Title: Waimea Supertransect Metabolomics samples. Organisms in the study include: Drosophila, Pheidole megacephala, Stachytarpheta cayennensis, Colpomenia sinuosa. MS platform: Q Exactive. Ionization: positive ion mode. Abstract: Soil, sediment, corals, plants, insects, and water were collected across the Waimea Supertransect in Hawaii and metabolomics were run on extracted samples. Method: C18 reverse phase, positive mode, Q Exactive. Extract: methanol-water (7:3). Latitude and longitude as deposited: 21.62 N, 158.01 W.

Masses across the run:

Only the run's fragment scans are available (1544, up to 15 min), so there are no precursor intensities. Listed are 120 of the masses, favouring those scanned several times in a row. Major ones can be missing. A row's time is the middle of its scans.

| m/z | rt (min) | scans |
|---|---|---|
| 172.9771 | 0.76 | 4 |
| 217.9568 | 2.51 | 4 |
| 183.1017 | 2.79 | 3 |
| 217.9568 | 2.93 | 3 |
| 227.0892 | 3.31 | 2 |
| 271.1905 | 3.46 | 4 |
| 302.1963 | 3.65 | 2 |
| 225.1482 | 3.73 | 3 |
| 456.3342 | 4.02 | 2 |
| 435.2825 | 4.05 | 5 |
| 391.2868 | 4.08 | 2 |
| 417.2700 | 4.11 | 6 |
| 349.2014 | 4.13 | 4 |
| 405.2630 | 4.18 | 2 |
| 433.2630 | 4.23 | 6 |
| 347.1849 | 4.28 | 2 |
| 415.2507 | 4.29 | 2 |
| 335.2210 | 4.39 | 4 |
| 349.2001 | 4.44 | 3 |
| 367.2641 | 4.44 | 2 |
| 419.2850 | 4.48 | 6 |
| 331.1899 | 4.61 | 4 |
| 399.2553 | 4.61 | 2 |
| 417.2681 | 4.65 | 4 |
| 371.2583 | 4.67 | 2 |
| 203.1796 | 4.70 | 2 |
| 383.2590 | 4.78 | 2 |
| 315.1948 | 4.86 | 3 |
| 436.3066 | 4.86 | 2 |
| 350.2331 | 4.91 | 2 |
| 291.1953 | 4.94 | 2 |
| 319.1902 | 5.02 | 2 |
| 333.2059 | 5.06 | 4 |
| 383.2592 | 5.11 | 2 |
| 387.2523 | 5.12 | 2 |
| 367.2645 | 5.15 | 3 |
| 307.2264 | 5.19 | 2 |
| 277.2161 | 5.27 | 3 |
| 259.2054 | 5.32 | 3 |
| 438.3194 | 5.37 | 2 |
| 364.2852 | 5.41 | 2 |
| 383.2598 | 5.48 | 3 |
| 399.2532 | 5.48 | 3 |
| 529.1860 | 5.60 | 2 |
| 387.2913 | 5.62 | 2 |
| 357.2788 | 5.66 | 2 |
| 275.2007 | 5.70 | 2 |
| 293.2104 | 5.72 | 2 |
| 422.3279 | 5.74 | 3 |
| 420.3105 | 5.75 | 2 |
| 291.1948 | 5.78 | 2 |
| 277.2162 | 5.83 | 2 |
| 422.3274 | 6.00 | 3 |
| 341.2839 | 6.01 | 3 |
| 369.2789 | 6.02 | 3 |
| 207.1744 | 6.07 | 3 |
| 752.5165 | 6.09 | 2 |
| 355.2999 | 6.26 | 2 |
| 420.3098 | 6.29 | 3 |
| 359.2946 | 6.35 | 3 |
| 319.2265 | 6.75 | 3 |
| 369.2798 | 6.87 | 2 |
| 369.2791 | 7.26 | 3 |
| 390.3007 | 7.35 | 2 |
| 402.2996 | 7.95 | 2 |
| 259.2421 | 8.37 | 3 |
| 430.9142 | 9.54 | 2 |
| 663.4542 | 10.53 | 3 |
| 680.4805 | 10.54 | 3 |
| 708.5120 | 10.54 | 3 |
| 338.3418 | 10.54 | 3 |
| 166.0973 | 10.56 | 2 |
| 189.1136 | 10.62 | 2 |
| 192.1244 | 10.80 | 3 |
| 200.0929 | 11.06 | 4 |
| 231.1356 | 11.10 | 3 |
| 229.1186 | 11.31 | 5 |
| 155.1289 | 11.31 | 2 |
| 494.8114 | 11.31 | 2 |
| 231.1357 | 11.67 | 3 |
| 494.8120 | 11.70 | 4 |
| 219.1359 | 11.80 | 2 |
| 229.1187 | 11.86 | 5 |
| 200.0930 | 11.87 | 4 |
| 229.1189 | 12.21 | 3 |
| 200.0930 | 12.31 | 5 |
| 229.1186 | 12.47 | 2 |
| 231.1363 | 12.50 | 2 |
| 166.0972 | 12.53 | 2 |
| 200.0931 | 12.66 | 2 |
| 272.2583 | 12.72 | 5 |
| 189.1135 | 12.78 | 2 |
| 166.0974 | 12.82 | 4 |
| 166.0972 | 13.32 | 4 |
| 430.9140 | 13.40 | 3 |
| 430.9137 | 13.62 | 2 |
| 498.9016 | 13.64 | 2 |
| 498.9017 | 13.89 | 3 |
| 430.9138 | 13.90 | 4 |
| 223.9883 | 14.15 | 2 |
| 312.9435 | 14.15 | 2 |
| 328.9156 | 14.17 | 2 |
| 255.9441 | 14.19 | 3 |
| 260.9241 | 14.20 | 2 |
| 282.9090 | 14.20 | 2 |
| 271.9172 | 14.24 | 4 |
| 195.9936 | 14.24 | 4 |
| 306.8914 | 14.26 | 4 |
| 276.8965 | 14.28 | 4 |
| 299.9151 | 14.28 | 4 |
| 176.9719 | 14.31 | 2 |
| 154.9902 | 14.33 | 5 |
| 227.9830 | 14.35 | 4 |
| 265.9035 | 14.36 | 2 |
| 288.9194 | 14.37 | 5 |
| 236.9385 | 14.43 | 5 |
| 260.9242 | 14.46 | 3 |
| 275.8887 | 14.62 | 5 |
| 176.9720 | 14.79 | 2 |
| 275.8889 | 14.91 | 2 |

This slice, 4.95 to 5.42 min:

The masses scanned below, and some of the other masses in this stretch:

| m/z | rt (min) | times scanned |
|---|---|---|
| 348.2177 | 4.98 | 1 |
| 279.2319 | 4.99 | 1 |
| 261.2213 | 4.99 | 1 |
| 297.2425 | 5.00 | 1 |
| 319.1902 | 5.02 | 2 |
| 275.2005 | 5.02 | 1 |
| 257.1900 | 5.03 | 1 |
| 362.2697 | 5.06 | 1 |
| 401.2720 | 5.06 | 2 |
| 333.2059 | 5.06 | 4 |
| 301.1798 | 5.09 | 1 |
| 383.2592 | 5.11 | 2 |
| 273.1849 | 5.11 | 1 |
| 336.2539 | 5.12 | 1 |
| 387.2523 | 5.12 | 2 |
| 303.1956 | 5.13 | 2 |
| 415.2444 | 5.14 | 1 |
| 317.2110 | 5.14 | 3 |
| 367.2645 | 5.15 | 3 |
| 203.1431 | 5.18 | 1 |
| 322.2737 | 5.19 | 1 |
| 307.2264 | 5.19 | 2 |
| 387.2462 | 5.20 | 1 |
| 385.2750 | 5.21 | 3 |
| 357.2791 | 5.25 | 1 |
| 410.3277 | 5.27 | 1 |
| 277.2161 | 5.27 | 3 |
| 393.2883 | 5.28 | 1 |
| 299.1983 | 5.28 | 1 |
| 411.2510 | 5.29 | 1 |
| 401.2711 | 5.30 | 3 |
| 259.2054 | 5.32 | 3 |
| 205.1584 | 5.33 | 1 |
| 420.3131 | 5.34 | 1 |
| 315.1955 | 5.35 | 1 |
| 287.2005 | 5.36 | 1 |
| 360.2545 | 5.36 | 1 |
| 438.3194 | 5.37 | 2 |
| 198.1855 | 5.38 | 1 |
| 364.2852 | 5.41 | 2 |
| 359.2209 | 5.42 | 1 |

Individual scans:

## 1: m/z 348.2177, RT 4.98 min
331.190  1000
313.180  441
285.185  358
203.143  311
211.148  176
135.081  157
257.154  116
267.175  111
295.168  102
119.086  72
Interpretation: Ion C20H30NO4+, likely [M+NH4]+ of C20H26O4; structure open. Estimated probability 0.94.
Fragment ions: 331.190 = C20H27O4+ (loss of NH3); 313.180 = C20H25O3+ (loss of H2O + NH3); 285.185 = C19H25O2+ (loss of CH5NO2); 267.175 = C19H23O+; 257.154 = C17H21O2+ (loss of C3H9NO2); 211.148 = C16H19+ (loss of C4H11NO4); 203.143 = C14H19O+ (loss of C6H11NO3); 135.081 = C9H11O+; 119.086 = C9H11+

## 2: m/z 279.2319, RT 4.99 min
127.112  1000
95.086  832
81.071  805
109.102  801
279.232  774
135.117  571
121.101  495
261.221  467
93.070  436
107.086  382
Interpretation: Ion formula C18H31O2+; adduct and structure open. Estimated probability 1.00. Class: Fatty Acyls.
Fragment ions: 279.232 = C18H31O2+ precursor; 261.221 = C18H29O+ (loss of H2O); 135.117 = C10H15+ (loss of C8H16O2); 127.112 = C8H15O+ (loss of C10H16O); 109.102 = C8H13+ (loss of C10H18O2); 107.086 = C8H11+ (loss of C10H20O2); 95.086 = C7H11+ (loss of C11H20O2); 93.070 = C7H9+ (loss of C11H22O2); 81.071 = C6H9+ (loss of C12H22O2)

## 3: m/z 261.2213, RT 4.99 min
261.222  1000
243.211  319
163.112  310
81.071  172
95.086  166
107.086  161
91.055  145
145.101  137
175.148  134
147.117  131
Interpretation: Ion formula C18H29O+; adduct and structure open. Estimated probability 1.00.
Fragment ions: 261.222 = C18H29O+ precursor; 243.211 = C18H27+ (loss of H2O); 175.148 = C13H19+ (loss of C5H10O); 163.112 = C11H15O+ (loss of C7H14); 147.117 = C11H15+ (loss of C7H14O); 145.101 = C11H13+ (loss of C7H16O); 107.086 = C8H11+ (loss of C10H18O); 95.086 = C7H11+ (loss of C11H18O); 91.055 = C7H7+ (loss of C11H22O); 81.071 = C6H9+ (loss of C12H20O)

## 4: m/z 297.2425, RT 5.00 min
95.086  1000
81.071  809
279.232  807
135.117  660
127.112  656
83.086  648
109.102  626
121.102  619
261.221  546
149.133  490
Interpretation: Ion formula C18H33O3+; adduct and structure open. Estimated probability 1.00.
Fragment ions: 279.232 = C18H31O2+ (loss of H2O); 261.221 = C18H29O+ (loss of 2 H2O); 149.133 = C11H17+ (loss of C7H16O3); 135.117 = C10H15+ (loss of C8H18O3); 127.112 = C8H15O+ (loss of C10H18O2); 109.102 = C8H13+ (loss of C10H20O3); 95.086 = C7H11+; 83.086 = C6H11+; 81.071 = C6H9+

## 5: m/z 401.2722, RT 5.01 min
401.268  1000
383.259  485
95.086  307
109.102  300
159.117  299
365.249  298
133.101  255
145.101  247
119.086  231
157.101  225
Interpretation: Fragments with one fitting formula: 159.117 C12H15+, 157.101 C12H13+, 145.101 C11H13+, 133.101 C10H13+, 119.086 C9H11+, 109.102 C8H13+, 95.086 C7H11+. No confident formula. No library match.

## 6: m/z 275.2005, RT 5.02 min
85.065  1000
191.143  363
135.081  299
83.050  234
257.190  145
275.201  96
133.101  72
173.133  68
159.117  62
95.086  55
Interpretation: Ion formula C18H27O2+; adduct and structure open. Estimated probability 0.99.
Fragment ions: 275.201 = C18H27O2+ precursor; 257.190 = C18H25O+ (loss of H2O); 191.143 = C13H19O+ (loss of C5H8O); 173.133 = C13H17+ (loss of C5H10O2); 159.117 = C12H15+ (loss of C6H12O2); 135.081 = C9H11O+ (loss of C9H16O); 133.101 = C10H13+ (loss of C8H14O2); 95.086 = C7H11+ (loss of C11H16O2); 85.065 = C5H9O+ (loss of C13H18O); 83.050 = C5H7O+ (loss of C13H20O)

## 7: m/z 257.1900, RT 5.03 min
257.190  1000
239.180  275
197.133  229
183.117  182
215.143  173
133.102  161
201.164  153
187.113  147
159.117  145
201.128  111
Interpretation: Ion formula C18H25O+; adduct and structure open. Estimated probability 1.00.
Fragment ions: 257.190 = C18H25O+ precursor; 239.180 = C18H23+ (loss of H2O); 215.143 = C15H19O+ (loss of C3H6); 201.164 = C15H21+ (loss of C3H4O); 201.128 = C14H17O+ (loss of C4H8); 197.133 = C15H17+ (loss of C3H8O); 187.113 = C13H15O+ (loss of C5H10); 183.117 = C14H15+ (loss of C4H10O); 159.117 = C12H15+ (loss of C6H10O); 133.102 = C10H13+ (loss of C8H12O)

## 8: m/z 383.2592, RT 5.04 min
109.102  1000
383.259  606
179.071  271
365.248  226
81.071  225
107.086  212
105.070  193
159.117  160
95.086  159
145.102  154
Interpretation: Ion formula probably C25H35O3+. Estimated probability 0.83.
Fragment ions: 383.259 = C25H35O3+ precursor; 365.248 = C25H33O2+ (loss of H2O); 179.071 = C10H11O3+; 159.117 = C12H15+; 145.102 = C11H13+; 109.102 = C8H13+; 107.086 = C8H11+; 105.070 = C8H9+; 95.086 = C7H11+; 81.071 = C6H9+

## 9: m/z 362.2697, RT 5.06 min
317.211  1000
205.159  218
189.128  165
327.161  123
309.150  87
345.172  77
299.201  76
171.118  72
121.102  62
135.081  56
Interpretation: Ion formula C22H36NO3+; adduct and structure open. Estimated probability 1.00.
Candidates for C22H32O3 [M+NH4]+, with the chance of each: 0.48 Medrysone, CC(=O)C1CCC2C3CC(C)C4=CC(=O)CCC4(C)C3C(O)CC12C; 0.52 something else
Fragment ions: 317.211 = C20H29O3+ (loss of C2H7N); 299.201 = C20H27O2+; 205.159 = C14H21O+ (loss of C8H15NO2); 189.128 = C13H17O+ (loss of C9H19NO2); 171.118 = C13H15+ (loss of C9H21NO3); 135.081 = C9H11O+

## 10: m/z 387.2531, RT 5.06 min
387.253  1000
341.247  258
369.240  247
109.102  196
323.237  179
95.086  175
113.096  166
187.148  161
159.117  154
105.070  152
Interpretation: Ion formula C24H35O4+; adduct and structure open. Estimated probability 1.00.
Candidates for C24H34O4 [M+H]+, with the chance of each: 0.20 Bufalin, CC12CCC(O)CC1CCC1C2CCC2(C)C(c3ccc(=O)oc3)CCC12O; 0.80 something else
Fragment ions: 387.253 = C24H35O4+ precursor; 341.247 = C23H33O2+ (loss of CH2O2); 323.237 = C23H31O+ (loss of CH2O2 + H2O); 187.148 = C14H19+; 159.117 = C12H15+; 113.096 = C7H13O+; 109.102 = C8H13+; 105.070 = C8H9+; 95.086 = C7H11+

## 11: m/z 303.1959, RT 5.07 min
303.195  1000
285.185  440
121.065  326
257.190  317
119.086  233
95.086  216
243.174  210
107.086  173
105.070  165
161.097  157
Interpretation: Ion formula C19H27O3+; adduct and structure open. Estimated probability 0.99.
Fragment ions: 303.195 = C19H27O3+ precursor; 285.185 = C19H25O2+ (loss of H2O); 257.190 = C18H25O+ (loss of CH2O2); 243.174 = C17H23O+ (loss of C2H4O2); 161.097 = C11H13O+ (loss of C8H14O2); 121.065 = C8H9O+ (loss of C11H18O2); 119.086 = C9H11+ (loss of C10H16O3); 107.086 = C8H11+ (loss of C11H16O3); 105.070 = C8H9+ (loss of C11H18O3); 95.086 = C7H11+

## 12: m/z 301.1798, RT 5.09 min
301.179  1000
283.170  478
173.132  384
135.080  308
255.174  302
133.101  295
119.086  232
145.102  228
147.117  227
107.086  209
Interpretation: Ion formula C19H25O3+; adduct and structure open. Estimated probability 0.99.
Fragment ions: 301.179 = C19H25O3+ precursor; 283.170 = C19H23O2+ (loss of H2O); 255.174 = C18H23O+ (loss of CH2O2); 173.132 = C13H17+ (loss of C6H8O3); 147.117 = C11H15+ (loss of C8H10O3); 145.102 = C11H13+ (loss of C8H12O3); 135.080 = C9H11O+ (loss of C10H14O2); 133.101 = C10H13+ (loss of C9H12O3); 119.086 = C9H11+ (loss of C10H14O3); 107.086 = C8H11+ (loss of C11H14O3)

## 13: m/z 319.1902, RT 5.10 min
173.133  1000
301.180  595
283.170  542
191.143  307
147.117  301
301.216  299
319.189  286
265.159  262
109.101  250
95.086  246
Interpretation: Ion formula C19H27O4+; adduct and structure open. Estimated probability 0.99.
Fragment ions: 319.189 = C19H27O4+ precursor; 301.180 = C19H25O3+ (loss of H2O); 283.170 = C19H23O2+ (loss of 2 H2O); 265.159 = C19H21O+ (loss of 3 H2O); 191.143 = C13H19O+ (loss of C6H8O3); 173.133 = C13H17+ (loss of C6H10O4); 147.117 = C11H15+ (loss of C8H12O4); 109.101 = C8H13+; 95.086 = C7H11+

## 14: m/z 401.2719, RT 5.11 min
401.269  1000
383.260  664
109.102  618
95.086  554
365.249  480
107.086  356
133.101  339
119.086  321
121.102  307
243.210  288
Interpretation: Fragments with one fitting formula: 133.101 C10H13+, 119.086 C9H11+, 109.102 C8H13+, 107.086 C8H11+, 95.086 C7H11+. No confident formula. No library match.

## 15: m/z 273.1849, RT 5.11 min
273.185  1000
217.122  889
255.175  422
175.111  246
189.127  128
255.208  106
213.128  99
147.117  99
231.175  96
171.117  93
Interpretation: Ion formula C18H25O2+; adduct and structure open. Estimated probability 0.99.
Fragment ions: 273.185 = C18H25O2+ precursor; 255.175 = C18H23O+ (loss of H2O); 231.175 = C16H23O+ (loss of C2H2O); 217.122 = C14H17O2+ (loss of C4H8); 213.128 = C15H17O+ (loss of C3H8O); 189.127 = C13H17O+ (loss of C5H8O); 175.111 = C12H15O+ (loss of C6H10O); 171.117 = C13H15+ (loss of C5H10O2); 147.117 = C11H15+ (loss of C7H10O2)

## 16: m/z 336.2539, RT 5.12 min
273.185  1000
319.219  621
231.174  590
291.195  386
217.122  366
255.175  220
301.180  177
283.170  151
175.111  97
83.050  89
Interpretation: Ion formula C20H34NO3+; adduct and structure open. Estimated probability 0.93.
Fragment ions: 291.195 = C18H27O3+ (loss of C2H7N); 273.185 = C18H25O2+; 255.175 = C18H23O+; 231.174 = C16H23O+ (loss of C4H11NO2); 175.111 = C12H15O+ (loss of C8H19NO2); 83.050 = C5H7O+

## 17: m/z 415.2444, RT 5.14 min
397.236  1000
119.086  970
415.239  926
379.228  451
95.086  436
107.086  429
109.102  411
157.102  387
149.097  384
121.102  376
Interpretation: Fragments with one fitting formula: 149.097 C10H13O+, 119.086 C9H11+, 109.102 C8H13+, 107.086 C8H11+, 95.086 C7H11+. No confident formula. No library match.

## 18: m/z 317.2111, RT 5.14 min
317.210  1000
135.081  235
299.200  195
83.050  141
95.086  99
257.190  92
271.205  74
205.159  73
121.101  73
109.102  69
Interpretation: Level 3: related to the [M+H]+ ion of 5-(1,2,4a,5-tetramethyl-7-oxo-3,4,8,8a-tetrahydro-2H-naphthalen-1-yl)-3-methylpentanoic acid, CC1=CC(=O)CC2C1(C)CCC(C)C2(C)CCC(C)CC(=O)O, with -H4 (-4.0313 Da). So [M+H]+ of C20H28O3. The link is tentative.
Fragment ions: 317.210 = C20H29O3+ precursor; 299.200 = C20H27O2+ (loss of H2O); 205.159 = C14H21O+ (loss of C6H8O2); 135.081 = C9H11O+ (loss of C11H18O2); 109.102 = C8H13+; 95.086 = C7H11+; 83.050 = C5H7O+

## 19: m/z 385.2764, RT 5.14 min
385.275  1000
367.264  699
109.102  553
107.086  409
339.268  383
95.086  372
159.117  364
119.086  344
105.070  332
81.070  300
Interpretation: Ion formula probably C25H37O3+. Estimated probability 0.74.
Fragment ions: 385.275 = C25H37O3+ precursor; 367.264 = C25H35O2+ (loss of H2O); 339.268 = C24H35O+ (loss of CH2O2); 159.117 = C12H15+; 119.086 = C9H11+; 109.102 = C8H13+; 107.086 = C8H11+; 105.070 = C8H9+; 95.086 = C7H11+; 81.070 = C6H9+

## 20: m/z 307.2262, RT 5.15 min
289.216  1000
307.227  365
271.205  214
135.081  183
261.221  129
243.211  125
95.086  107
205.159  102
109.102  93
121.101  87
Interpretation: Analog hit: FA 18:2;O3 | [M+H-2H2O]+ | delta +14.0157 | +CH2. That gives C19H31O3+. Treat the relationship as a lead only.
Fragment ions: 307.227 = C19H31O3+ precursor; 289.216 = C19H29O2+ (loss of H2O); 271.205 = C19H27O+ (loss of 2 H2O); 261.221 = C18H29O+ (loss of CH2O2); 243.211 = C18H27+ (loss of CH2O2 + H2O); 135.081 = C9H11O+ (loss of C10H20O2); 109.102 = C8H13+ (loss of C11H18O3); 95.086 = C7H11+

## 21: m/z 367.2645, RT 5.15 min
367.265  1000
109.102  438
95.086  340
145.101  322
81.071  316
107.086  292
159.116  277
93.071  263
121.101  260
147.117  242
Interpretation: Ion formula C25H35O2+; adduct and structure open. Estimated probability 0.99. Class: Prenol lipids.
Fragment ions: 367.265 = C25H35O2+ precursor; 159.116 = C12H15+; 147.117 = C11H15+; 145.101 = C11H13+; 109.102 = C8H13+; 107.086 = C8H11+; 95.086 = C7H11+; 93.071 = C7H9+; 81.071 = C6H9+

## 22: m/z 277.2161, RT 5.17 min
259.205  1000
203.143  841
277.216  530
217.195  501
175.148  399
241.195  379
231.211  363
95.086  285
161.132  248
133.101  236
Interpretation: Ion formula C18H29O2+; adduct and structure open. Estimated probability 1.00.
Fragment ions: 277.216 = C18H29O2+ precursor; 259.205 = C18H27O+ (loss of H2O); 241.195 = C18H25+ (loss of 2 H2O); 231.211 = C17H27+ (loss of CH2O2); 217.195 = C16H25+ (loss of C2H4O2); 203.143 = C14H19O+ (loss of C4H10O); 175.148 = C13H19+ (loss of C5H10O2); 161.132 = C12H17+ (loss of C6H12O2); 133.101 = C10H13+ (loss of C8H16O2); 95.086 = C7H11+ (loss of C11H18O2)

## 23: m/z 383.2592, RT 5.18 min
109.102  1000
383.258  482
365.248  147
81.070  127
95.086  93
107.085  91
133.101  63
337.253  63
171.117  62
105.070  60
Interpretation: Level 3: related to the [M+H]+ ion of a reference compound, CC(C)=CC=CC(C)C1CCC2(C)C=C3C(=C(CO)CCC12)C(=O)CC3C, with +O -H2 (+13.9793 Da). Ion C25H35O3+, neutral C25H34O3. The formula is firmer than the structure.
Fragment ions: 383.258 = C25H35O3+ precursor; 365.248 = C25H33O2+ (loss of H2O); 171.117 = C13H15+; 133.101 = C10H13+; 109.102 = C8H13+; 107.085 = C8H11+; 105.070 = C8H9+; 95.086 = C7H11+; 81.070 = C6H9+

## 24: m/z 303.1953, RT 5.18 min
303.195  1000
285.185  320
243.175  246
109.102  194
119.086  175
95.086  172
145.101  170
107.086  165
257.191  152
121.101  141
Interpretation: Ion formula C19H27O3+; adduct and structure open. Estimated probability 0.99.
Fragment ions: 303.195 = C19H27O3+ precursor; 285.185 = C19H25O2+ (loss of H2O); 257.191 = C18H25O+ (loss of CH2O2); 243.175 = C17H23O+ (loss of C2H4O2); 145.101 = C11H13+ (loss of C8H14O3); 119.086 = C9H11+ (loss of C10H16O3); 109.102 = C8H13+ (loss of C11H14O3); 107.086 = C8H11+ (loss of C11H16O3); 95.086 = C7H11+

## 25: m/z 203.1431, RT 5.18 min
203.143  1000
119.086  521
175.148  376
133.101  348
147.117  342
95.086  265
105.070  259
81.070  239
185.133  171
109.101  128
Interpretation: Ion formula C14H19O+; adduct and structure open. Estimated probability 1.00.
Fragment ions: 203.143 = C14H19O+ precursor; 185.133 = C14H17+ (loss of H2O); 175.148 = C13H19+ (loss of CO); 147.117 = C11H15+ (loss of C3H4O); 133.101 = C10H13+ (loss of C4H6O); 119.086 = C9H11+ (loss of C5H8O); 109.101 = C8H13+ (loss of C6H6O); 105.070 = C8H9+ (loss of C6H10O); 95.086 = C7H11+ (loss of C7H8O); 81.070 = C6H9+ (loss of C8H10O)

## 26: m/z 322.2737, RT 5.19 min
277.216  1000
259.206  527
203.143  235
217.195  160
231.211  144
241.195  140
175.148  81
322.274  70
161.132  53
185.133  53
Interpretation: Ion formula C20H36NO2+; adduct and structure open. Estimated probability 1.00.
Fragment ions: 322.274 = C20H36NO2+ precursor; 277.216 = C18H29O2+ (loss of C2H7N); 259.206 = C18H27O+; 241.195 = C18H25+; 231.211 = C17H27+ (loss of C3H9NO2); 217.195 = C16H25+ (loss of C4H11NO2); 175.148 = C13H19+ (loss of C7H17NO2); 161.132 = C12H17+ (loss of C8H19NO2)

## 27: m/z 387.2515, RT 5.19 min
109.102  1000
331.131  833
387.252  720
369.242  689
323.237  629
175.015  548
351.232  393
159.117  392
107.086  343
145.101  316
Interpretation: Ion formula probably C24H35O4+. Estimated probability 0.84. Class: Steroids and steroid derivatives.
Candidates for C24H34O4 [M+H]+, with the chance of each: 0.10 Bufalin, CC12CCC(O)CC1CCC1C2CCC2(C)C(c3ccc(=O)oc3)CCC12O; 0.90 something else
Fragment ions: 387.252 = C24H35O4+ precursor; 369.242 = C24H33O3+ (loss of H2O); 351.232 = C24H31O2+ (loss of 2 H2O); 323.237 = C23H31O+ (loss of CH2O2 + H2O); 159.117 = C12H15+; 145.101 = C11H13+; 109.102 = C8H13+; 107.086 = C8H11+

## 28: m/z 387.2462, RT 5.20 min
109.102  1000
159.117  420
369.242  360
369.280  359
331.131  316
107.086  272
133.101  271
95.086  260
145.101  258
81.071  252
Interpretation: Fragments with one fitting formula: 159.117 C12H15+, 145.101 C11H13+, 133.101 C10H13+, 109.102 C8H13+, 107.086 C8H11+, 95.086 C7H11+, 81.071 C6H9+. No confident formula. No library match.

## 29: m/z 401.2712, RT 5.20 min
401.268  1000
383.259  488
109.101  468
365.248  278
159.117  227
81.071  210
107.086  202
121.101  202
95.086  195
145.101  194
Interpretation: Ion formula C25H37O4+; adduct and structure open. Estimated probability 1.00.
Fragment ions: 401.268 = C25H37O4+ precursor; 383.259 = C25H35O3+ (loss of H2O); 365.248 = C25H33O2+ (loss of 2 H2O); 159.117 = C12H15+; 145.101 = C11H13+; 109.101 = C8H13+; 107.086 = C8H11+; 95.086 = C7H11+; 81.071 = C6H9+

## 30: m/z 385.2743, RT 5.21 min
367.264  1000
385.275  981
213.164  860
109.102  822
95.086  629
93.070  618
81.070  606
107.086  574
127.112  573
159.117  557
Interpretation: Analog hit: 9-acetyl-17-hydroxy-10,14-dimethyl-20-oxahexacyclo[11.9.0.0<2,10>.0<4,9>.0<14, 19>.0<19,21>]docosane | CC(=O)C12CCCCC1CC1C3CC4OC45CC(O)CCC5(C)C3CCC12C | [M+H-H2O]+ | delta +15.9949 | +O. Ion formula C25H37O3+. Treat the relationship as a lead only.
Fragment ions: 385.275 = C25H37O3+ precursor; 367.264 = C25H35O2+ (loss of H2O); 213.164 = C16H21+ (loss of C9H16O3); 159.117 = C12H15+; 109.102 = C8H13+; 107.086 = C8H11+; 95.086 = C7H11+; 93.070 = C7H9+; 81.070 = C6H9+

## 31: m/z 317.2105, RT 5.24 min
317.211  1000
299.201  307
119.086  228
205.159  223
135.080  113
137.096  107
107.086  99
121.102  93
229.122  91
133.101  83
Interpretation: Ion formula C20H29O3+; adduct and structure open. Estimated probability 1.00.
Fragment ions: 317.211 = C20H29O3+ precursor; 299.201 = C20H27O2+ (loss of H2O); 229.122 = C15H17O2+ (loss of C5H12O); 205.159 = C14H21O+ (loss of C6H8O2); 137.096 = C9H13O+ (loss of C11H16O2); 135.080 = C9H11O+ (loss of C11H18O2); 133.101 = C10H13+ (loss of C10H16O3); 119.086 = C9H11+ (loss of C11H18O3); 107.086 = C8H11+

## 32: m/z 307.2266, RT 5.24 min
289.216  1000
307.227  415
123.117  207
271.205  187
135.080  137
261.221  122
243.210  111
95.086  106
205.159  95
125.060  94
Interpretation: Ion formula C19H31O3+; adduct and structure open. Estimated probability 1.00.
Fragment ions: 307.227 = C19H31O3+ precursor; 289.216 = C19H29O2+ (loss of H2O); 271.205 = C19H27O+ (loss of 2 H2O); 261.221 = C18H29O+ (loss of CH2O2); 243.210 = C18H27+ (loss of CH2O2 + H2O); 205.159 = C14H21O+ (loss of C5H10O2); 135.080 = C9H11O+ (loss of C10H20O2); 125.060 = C7H9O2+ (loss of C12H22O); 123.117 = C9H15+ (loss of C10H16O3); 95.086 = C7H11+

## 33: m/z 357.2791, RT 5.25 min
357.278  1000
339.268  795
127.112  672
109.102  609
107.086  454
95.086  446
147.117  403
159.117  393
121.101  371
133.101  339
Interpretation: Ion formula C24H37O2+; adduct and structure open. Estimated probability 0.99.
Fragment ions: 357.278 = C24H37O2+ precursor; 339.268 = C24H35O+ (loss of H2O); 159.117 = C12H15+ (loss of C12H22O2); 147.117 = C11H15+; 133.101 = C10H13+; 127.112 = C8H15O+; 109.102 = C8H13+; 107.086 = C8H11+; 95.086 = C7H11+

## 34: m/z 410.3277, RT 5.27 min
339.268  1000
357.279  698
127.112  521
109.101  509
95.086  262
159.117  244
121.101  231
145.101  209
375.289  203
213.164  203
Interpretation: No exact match. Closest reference: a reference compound, CCC1C(O)C2C(CC(O)C3(C)C(C(C)CC(C)C(=O)O)CCC23)C2(C)CCC(O)CC12 ([M+NH4]+ 468.3684), shifted by -58.0419 (-C3H6O). Likely C24H40O4, observed as [M+NH4]+. Treat the relationship as a lead only.
Fragment ions: 357.279 = C24H37O2+ (loss of 2 H2O + NH3); 339.268 = C24H35O+; 213.164 = C16H21+; 159.117 = C12H15+; 145.101 = C11H13+; 109.101 = C8H13+; 95.086 = C7H11+

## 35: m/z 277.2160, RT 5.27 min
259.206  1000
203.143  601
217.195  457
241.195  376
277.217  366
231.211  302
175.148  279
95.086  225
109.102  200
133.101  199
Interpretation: Ion formula C18H29O2+; adduct and structure open. Estimated probability 1.00.
Fragment ions: 277.217 = C18H29O2+ precursor; 259.206 = C18H27O+ (loss of H2O); 241.195 = C18H25+ (loss of 2 H2O); 231.211 = C17H27+ (loss of CH2O2); 217.195 = C16H25+ (loss of C2H4O2); 203.143 = C14H19O+ (loss of C4H10O); 175.148 = C13H19+ (loss of C5H10O2); 133.101 = C10H13+ (loss of C8H16O2); 109.102 = C8H13+ (loss of C10H16O2); 95.086 = C7H11+ (loss of C11H18O2)

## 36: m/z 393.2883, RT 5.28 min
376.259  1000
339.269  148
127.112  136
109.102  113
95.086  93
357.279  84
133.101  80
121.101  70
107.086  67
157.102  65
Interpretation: Fragments with one fitting formula: 157.102 C12H13+, 133.101 C10H13+, 127.112 C8H15O+, 109.102 C8H13+, 107.086 C8H11+, 95.086 C7H11+. No confident formula. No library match.

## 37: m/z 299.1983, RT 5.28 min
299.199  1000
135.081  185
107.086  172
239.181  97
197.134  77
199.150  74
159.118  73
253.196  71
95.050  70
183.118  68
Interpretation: Ion formula probably C18H28NaO2+. Estimated probability 0.66.
Fragment ions: 299.199 = C18H28NaO2+ precursor; 199.150 = C15H19+; 197.134 = C15H17+; 159.118 = C12H15+ (loss of C6H13NaO2); 135.081 = C9H11O+ (loss of C9H17NaO); 107.086 = C8H11+ (loss of C10H17NaO2); 95.050 = C6H7O+

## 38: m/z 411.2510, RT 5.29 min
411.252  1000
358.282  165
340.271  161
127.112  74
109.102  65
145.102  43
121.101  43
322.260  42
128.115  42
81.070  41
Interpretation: Ion formula probably C24H36NaO4+.

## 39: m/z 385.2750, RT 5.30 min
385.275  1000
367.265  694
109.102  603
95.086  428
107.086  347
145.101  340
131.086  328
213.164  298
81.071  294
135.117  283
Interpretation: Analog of Bufalin (CC12CCC(O)CC1CCC1C2CCC2(C)C(c3ccc(=O)oc3)CCC12O); mass difference -1.9793, +CH2 -O. That gives C25H36O3 ([M+H]+). The formula is firmer than the structure.
Fragment ions: 385.275 = C25H37O3+ precursor; 367.265 = C25H35O2+ (loss of H2O); 145.101 = C11H13+; 135.117 = C10H15+; 131.086 = C10H11+; 109.102 = C8H13+; 107.086 = C8H11+; 95.086 = C7H11+; 81.071 = C6H9+

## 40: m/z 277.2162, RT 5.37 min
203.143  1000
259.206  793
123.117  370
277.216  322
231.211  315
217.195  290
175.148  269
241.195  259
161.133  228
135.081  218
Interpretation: Ion formula C18H29O2+; adduct and structure open. Estimated probability 1.00.
Fragment ions: 277.216 = C18H29O2+ precursor; 259.206 = C18H27O+ (loss of H2O); 241.195 = C18H25+ (loss of 2 H2O); 231.211 = C17H27+ (loss of CH2O2); 217.195 = C16H25+ (loss of C2H4O2); 203.143 = C14H19O+ (loss of C4H10O); 175.148 = C13H19+ (loss of C5H10O2); 161.133 = C12H17+ (loss of C6H12O2); 135.081 = C9H11O+ (loss of C9H18O); 123.117 = C9H15+ (loss of C9H14O2)

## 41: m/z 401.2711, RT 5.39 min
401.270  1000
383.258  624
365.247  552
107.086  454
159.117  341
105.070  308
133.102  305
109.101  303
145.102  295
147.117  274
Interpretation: Ion formula C25H37O4+; adduct and structure open. Estimated probability 0.99.
Fragment ions: 401.270 = C25H37O4+ precursor; 383.258 = C25H35O3+ (loss of H2O); 159.117 = C12H15+; 147.117 = C11H15+; 145.102 = C11H13+; 133.102 = C10H13+; 109.101 = C8H13+; 107.086 = C8H11+; 105.070 = C8H9+

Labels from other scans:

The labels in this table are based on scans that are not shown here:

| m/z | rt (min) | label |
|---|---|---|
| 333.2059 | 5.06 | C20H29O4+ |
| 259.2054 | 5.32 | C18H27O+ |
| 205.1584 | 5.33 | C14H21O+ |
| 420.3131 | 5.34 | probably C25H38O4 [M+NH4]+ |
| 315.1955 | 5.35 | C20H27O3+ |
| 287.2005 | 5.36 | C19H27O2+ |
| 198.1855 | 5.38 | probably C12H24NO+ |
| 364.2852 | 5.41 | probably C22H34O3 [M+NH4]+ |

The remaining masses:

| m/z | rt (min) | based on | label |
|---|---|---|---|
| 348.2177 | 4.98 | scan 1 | probably C20H26O4 [M+NH4]+ |
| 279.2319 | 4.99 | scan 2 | C18H31O2+ |
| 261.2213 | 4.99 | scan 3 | C18H29O+ |
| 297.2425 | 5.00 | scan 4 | C18H33O3+ |
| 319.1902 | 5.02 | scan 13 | C19H27O4+ |
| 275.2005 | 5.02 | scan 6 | C18H27O2+ |
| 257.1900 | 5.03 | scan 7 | C18H25O+ |
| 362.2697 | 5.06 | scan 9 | C22H36NO3+ |
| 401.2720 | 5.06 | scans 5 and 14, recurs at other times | unknown (perhaps background, or a peak's tail) |
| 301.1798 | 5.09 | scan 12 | C19H25O3+ |
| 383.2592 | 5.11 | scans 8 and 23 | probably C25H34O3 [M+H]+ |
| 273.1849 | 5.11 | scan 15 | C18H25O2+ |
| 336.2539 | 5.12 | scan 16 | C20H34NO3+ |
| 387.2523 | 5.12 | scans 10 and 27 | C24H35O4+ |
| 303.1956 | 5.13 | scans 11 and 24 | C19H27O3+ |
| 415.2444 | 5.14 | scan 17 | unknown |
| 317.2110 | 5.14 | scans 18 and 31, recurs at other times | probably C20H28O3 [M+H]+ (perhaps background, or a peak's tail) |
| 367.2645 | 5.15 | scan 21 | C25H35O2+ |
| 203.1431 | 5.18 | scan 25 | C14H19O+ |
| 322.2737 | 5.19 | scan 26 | C20H36NO2+ |
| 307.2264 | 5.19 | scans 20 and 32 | C19H31O3+ |
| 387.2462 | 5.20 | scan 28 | unknown |
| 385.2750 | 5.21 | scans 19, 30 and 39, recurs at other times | probably C25H36O3 [M+H]+ (perhaps background, or a peak's tail) |
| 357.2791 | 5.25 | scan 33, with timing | probably [M+H-2H2O]+ of the molecule that gives 410.3277 (C24H40O4) |
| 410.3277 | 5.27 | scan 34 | probably C24H40O4 [M+NH4]+ |
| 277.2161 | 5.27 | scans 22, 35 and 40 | C18H29O2+ |
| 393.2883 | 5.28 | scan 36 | unknown |
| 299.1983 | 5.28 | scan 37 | tentatively C18H28NaO2+ |
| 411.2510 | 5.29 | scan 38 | tentatively C24H36NaO4+ |
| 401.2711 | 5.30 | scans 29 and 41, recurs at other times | C25H37O4+ (perhaps background, or a peak's tail) |
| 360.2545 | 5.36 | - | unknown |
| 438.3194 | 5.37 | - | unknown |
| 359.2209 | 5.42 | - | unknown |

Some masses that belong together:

- At 5.27 min, 2 masses probably come from one molecule, C24H40O4: 410.3277 [M+NH4]+ and 357.2791 [M+H-2H2O]+.